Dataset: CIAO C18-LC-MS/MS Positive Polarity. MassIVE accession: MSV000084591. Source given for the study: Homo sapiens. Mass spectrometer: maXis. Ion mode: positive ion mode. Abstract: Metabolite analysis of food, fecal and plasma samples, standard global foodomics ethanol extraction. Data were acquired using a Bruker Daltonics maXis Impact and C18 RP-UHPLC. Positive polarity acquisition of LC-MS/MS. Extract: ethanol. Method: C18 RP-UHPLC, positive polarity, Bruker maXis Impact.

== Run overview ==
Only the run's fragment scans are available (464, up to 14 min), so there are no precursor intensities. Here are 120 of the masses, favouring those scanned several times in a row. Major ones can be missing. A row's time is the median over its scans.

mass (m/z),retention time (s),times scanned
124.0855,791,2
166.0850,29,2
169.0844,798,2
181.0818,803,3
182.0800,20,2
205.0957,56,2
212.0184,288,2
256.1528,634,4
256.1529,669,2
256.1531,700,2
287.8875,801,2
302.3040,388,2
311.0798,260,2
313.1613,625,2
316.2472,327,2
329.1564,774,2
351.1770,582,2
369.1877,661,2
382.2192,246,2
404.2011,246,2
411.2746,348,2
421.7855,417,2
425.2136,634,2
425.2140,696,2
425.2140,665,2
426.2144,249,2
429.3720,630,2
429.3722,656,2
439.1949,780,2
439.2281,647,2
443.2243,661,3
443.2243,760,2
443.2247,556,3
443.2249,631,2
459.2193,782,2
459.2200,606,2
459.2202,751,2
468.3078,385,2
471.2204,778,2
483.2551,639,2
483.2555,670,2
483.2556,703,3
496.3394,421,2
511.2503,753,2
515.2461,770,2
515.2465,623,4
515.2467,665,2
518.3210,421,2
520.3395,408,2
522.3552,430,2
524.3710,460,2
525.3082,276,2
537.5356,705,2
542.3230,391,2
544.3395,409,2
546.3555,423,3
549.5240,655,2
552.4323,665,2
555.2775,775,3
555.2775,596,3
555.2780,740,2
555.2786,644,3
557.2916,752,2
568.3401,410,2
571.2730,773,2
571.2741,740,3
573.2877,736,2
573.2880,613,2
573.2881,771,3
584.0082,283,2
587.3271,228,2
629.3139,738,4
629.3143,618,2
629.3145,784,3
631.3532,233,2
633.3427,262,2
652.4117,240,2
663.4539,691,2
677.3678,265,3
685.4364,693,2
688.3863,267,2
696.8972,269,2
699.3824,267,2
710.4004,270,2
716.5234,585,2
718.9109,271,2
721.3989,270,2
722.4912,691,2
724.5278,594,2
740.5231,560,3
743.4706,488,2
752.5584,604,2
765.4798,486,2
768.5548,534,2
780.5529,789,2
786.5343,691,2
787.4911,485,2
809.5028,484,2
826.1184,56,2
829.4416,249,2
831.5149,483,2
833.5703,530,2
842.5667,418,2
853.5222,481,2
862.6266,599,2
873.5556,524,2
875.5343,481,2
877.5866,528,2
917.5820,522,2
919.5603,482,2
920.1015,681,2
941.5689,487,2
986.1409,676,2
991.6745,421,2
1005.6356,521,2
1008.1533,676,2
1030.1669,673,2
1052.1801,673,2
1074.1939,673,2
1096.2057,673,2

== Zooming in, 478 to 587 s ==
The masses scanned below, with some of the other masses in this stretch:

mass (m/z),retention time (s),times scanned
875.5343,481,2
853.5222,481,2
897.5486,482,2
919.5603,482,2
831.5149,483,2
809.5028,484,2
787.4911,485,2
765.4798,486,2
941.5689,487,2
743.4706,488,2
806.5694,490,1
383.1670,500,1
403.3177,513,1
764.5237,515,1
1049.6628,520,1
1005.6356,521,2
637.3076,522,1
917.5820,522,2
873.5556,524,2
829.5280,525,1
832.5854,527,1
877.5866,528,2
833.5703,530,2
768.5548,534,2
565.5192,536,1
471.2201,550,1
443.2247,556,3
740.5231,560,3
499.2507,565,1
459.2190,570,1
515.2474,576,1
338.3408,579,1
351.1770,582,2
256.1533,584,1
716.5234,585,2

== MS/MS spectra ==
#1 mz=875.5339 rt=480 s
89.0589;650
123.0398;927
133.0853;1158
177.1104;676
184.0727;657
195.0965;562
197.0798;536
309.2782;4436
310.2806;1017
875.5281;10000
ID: By mass alone: 133.0853 C6H13O3+, 89.0589 C4H9O2+.

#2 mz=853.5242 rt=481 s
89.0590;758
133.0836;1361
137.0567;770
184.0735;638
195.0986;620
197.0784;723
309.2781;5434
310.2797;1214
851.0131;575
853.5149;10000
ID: By mass alone: 89.0590 C4H9O2+.

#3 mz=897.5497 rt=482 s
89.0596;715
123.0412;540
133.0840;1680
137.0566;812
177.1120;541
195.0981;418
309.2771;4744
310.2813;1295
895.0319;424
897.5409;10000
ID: By mass alone: 89.0596 C4H9O2+.

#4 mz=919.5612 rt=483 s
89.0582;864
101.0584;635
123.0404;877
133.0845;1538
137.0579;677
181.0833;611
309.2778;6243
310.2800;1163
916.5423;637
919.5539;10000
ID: By mass alone: 89.0582 C4H9O2+.

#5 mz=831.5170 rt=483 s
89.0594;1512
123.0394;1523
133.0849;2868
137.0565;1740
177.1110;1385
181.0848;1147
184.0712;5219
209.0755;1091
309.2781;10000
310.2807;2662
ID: By mass alone: 89.0594 C4H9O2+.

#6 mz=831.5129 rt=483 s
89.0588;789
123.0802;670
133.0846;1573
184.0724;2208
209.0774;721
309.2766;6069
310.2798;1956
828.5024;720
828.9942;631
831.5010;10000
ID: By mass alone: 89.0588 C4H9O2+.

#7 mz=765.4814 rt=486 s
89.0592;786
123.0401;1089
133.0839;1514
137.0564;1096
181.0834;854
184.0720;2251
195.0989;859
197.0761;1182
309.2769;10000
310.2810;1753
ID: By mass alone: 89.0592 C4H9O2+.

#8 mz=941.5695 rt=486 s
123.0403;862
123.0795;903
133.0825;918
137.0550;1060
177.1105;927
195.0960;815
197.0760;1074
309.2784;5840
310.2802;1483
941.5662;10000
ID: No annotation.

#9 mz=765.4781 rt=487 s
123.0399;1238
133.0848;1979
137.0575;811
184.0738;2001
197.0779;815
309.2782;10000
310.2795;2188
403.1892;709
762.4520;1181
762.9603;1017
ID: Best ion formula, uncertain: C42H69O12+. This spectrum alone may not be enough to confirm it.

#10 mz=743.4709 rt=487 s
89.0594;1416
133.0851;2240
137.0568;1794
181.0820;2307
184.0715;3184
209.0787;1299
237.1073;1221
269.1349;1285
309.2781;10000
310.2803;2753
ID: By mass alone: 133.0851 C6H13O3+, 89.0594 C4H9O2+.

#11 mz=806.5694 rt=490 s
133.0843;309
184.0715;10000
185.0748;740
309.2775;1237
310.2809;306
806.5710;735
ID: Peaks explained: 309.2775 C20H37O2+, 184.0715 C5H15NO4P+. [M+H]+ of PC 38:6, C46H80NO8P (rule-based lipid annotation).

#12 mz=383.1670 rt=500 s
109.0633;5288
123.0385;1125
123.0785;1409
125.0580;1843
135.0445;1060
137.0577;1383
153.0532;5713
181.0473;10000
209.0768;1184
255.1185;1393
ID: Best ion formula, uncertain: C19H27O8+. This spectrum alone may not be enough to confirm it.

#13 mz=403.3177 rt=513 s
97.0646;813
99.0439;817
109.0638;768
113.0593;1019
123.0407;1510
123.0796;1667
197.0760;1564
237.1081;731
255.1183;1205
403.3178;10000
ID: By mass alone: 113.0593 C6H9O2+, 99.0439 C5H7O2+, 97.0646 C6H9O+.

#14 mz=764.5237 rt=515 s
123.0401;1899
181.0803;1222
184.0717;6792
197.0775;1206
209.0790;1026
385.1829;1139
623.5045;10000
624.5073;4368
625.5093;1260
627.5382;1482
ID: Best ion formula, uncertain: C43H75NO8P+.

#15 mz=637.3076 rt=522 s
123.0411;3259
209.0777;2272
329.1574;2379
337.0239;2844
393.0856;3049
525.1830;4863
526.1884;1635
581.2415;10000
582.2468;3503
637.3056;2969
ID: Losses from the precursor: C4H8 to 581.2415.

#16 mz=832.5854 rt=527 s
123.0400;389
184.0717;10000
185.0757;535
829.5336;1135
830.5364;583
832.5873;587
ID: phosphatidylcholine; PC 40:7; C48H82NO8P; [M+H]+. Sum composition; the individual chains are not resolved.

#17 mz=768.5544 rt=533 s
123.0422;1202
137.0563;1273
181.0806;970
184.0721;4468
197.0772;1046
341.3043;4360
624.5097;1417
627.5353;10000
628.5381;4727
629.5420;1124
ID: Ion formula C43H79NO8P+; adduct and structure open.

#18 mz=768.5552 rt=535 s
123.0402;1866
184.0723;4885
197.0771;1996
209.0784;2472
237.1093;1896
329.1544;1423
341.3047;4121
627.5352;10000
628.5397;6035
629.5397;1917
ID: Assigned product ions: 628.5397 C37H75NO4P+, 184.0723 C5H15NO4P+. Best ion formula, uncertain: C43H79NO8P+.

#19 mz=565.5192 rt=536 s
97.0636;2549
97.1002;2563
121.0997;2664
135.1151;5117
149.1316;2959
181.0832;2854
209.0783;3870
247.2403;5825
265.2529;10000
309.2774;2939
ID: Fragments: 309.2774 C20H37O2+, 247.2403 C18H31+, 149.1316 C11H17+, 135.1151 C10H15+, 121.0997 C9H13+, 97.1002 C7H13+. Best ion formula, uncertain: C36H69O4+. Likely class: Fatty Acyls.

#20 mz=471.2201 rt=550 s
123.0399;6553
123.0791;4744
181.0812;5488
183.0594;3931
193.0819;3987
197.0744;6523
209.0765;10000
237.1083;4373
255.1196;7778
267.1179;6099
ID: Unassigned.

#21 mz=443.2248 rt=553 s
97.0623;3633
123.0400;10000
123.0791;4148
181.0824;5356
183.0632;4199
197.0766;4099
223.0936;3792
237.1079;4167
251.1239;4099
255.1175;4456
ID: Fragments: 251.1239 C12H20NaO4+, 223.0936 C12H15O4+, 183.0632 C9H11O4+, 97.0623 C4H10NaO+. C20H36NaO9+; most likely C20H36O9 as [M+Na]+. No structure assigned.

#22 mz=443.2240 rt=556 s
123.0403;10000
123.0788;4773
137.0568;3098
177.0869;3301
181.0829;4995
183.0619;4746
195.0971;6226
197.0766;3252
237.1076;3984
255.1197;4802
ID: Best ion formula, uncertain: C20H36NaO9+. This scan alone may not settle the call.

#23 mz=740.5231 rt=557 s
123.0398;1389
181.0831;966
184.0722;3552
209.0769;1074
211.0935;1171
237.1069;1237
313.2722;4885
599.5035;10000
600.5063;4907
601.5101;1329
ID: Peaks explained: 313.2722 C19H37O3+, 211.0935 C11H15O4+, 184.0722 C5H15NO4P+. Ion formula C41H75NO8P+; adduct and structure open.

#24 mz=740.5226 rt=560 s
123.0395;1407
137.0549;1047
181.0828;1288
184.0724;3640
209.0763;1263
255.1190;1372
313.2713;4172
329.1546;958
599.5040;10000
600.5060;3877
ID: Ion formula C41H75NO8P+; adduct and structure open.

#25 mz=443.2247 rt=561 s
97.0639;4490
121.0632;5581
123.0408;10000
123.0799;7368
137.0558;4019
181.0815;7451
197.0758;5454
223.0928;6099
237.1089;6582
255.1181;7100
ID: Best ion formula, uncertain: C20H36NaO9+. This scan alone may not settle the call.

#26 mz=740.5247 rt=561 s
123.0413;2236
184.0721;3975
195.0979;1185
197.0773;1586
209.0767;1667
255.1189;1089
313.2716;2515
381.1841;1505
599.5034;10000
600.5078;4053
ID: Peaks explained: 313.2716 C19H37O3+, 184.0721 C5H15NO4P+. Ion formula C41H75NO8P+; adduct and structure open.

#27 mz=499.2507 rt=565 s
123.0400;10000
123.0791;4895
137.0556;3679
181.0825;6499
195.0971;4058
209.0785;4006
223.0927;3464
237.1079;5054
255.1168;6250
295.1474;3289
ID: C23H40NaO10+; most likely C23H40O10 as [M+Na]+. No structure assigned. This scan alone may not settle the call.

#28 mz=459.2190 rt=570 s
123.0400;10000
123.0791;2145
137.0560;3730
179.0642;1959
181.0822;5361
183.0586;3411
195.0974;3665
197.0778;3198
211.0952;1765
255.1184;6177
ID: Unknown.

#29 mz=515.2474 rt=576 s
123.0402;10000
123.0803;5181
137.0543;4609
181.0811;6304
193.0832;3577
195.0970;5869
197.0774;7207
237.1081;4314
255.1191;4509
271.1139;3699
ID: Best ion formula, uncertain: C21H35N6O9+. This spectrum alone may not be enough to confirm it.

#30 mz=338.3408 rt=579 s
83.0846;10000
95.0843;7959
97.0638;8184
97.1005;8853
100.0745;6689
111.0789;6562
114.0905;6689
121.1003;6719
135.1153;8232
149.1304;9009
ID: C22H44NO+; most likely C22H43NO as [M+H]+. No structure assigned. Likely class: Fatty Acyls.

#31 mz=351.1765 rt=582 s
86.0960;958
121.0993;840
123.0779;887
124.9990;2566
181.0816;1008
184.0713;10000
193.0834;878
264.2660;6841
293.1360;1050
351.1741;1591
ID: By mass alone: 121.0993 C9H13+, 86.0960 C5H12N+.

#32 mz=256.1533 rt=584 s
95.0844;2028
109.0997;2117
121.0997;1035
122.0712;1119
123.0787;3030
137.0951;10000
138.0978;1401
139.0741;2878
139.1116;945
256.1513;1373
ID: Ion formula C13H22NO4+; adduct and structure open.

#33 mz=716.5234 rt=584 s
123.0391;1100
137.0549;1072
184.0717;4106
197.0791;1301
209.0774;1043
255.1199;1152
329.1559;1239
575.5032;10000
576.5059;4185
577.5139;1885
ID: Ion formula C39H75NO8P+; adduct and structure open. Likely class: Glycerophospholipids.

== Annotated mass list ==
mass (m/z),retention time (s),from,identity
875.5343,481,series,"likely an ethoxylated polymer, in a series with steps of C2H4O"
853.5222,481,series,"likely an ethoxylated polymer, in a series with steps of C2H4O"
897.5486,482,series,"likely an ethoxylated polymer, in a series with steps of C2H4O"
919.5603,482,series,"likely an ethoxylated polymer, in a series with steps of C2H4O"
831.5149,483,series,"likely an ethoxylated polymer, in a series with steps of C2H4O"
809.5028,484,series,"likely an ethoxylated polymer, in a series with steps of C2H4O"
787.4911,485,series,"likely an ethoxylated polymer, in a series with steps of C2H4O"
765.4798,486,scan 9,"tentatively C42H69O12+, in a PEG-type series, so probably a contaminant"
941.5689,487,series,"likely an ethoxylated polymer, in a series with steps of C2H4O"
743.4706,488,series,"likely an ethoxylated polymer, in a series with steps of C2H4O"
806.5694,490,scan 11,"PC 38:6, C46H80NO8P [M+H]+"
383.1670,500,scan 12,tentatively C19H27O8+
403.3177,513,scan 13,not assigned
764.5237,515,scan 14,tentatively C43H75NO8P+
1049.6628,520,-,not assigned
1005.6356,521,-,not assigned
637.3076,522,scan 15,not assigned
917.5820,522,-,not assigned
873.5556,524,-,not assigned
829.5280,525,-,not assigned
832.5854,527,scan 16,"PC 40:7, C48H82NO8P [M+H]+"
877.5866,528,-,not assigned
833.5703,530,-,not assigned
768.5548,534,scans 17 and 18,probably C43H79NO8P+
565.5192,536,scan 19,tentatively C36H69O4+
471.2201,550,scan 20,not assigned
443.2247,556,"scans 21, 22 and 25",probably C20H36O9 [M+Na]+
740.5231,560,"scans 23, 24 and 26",probably C41H75NO8P+
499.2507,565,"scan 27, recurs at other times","probably C23H40O10 [M+Na]+ (perhaps background, or a peak's tail)"
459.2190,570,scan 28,not assigned
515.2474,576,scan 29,tentatively C21H35N6O9+
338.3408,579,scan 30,probably C22H43NO [M+H]+
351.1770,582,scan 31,not assigned
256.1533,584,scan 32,C13H22NO4+
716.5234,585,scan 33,C39H75NO8P+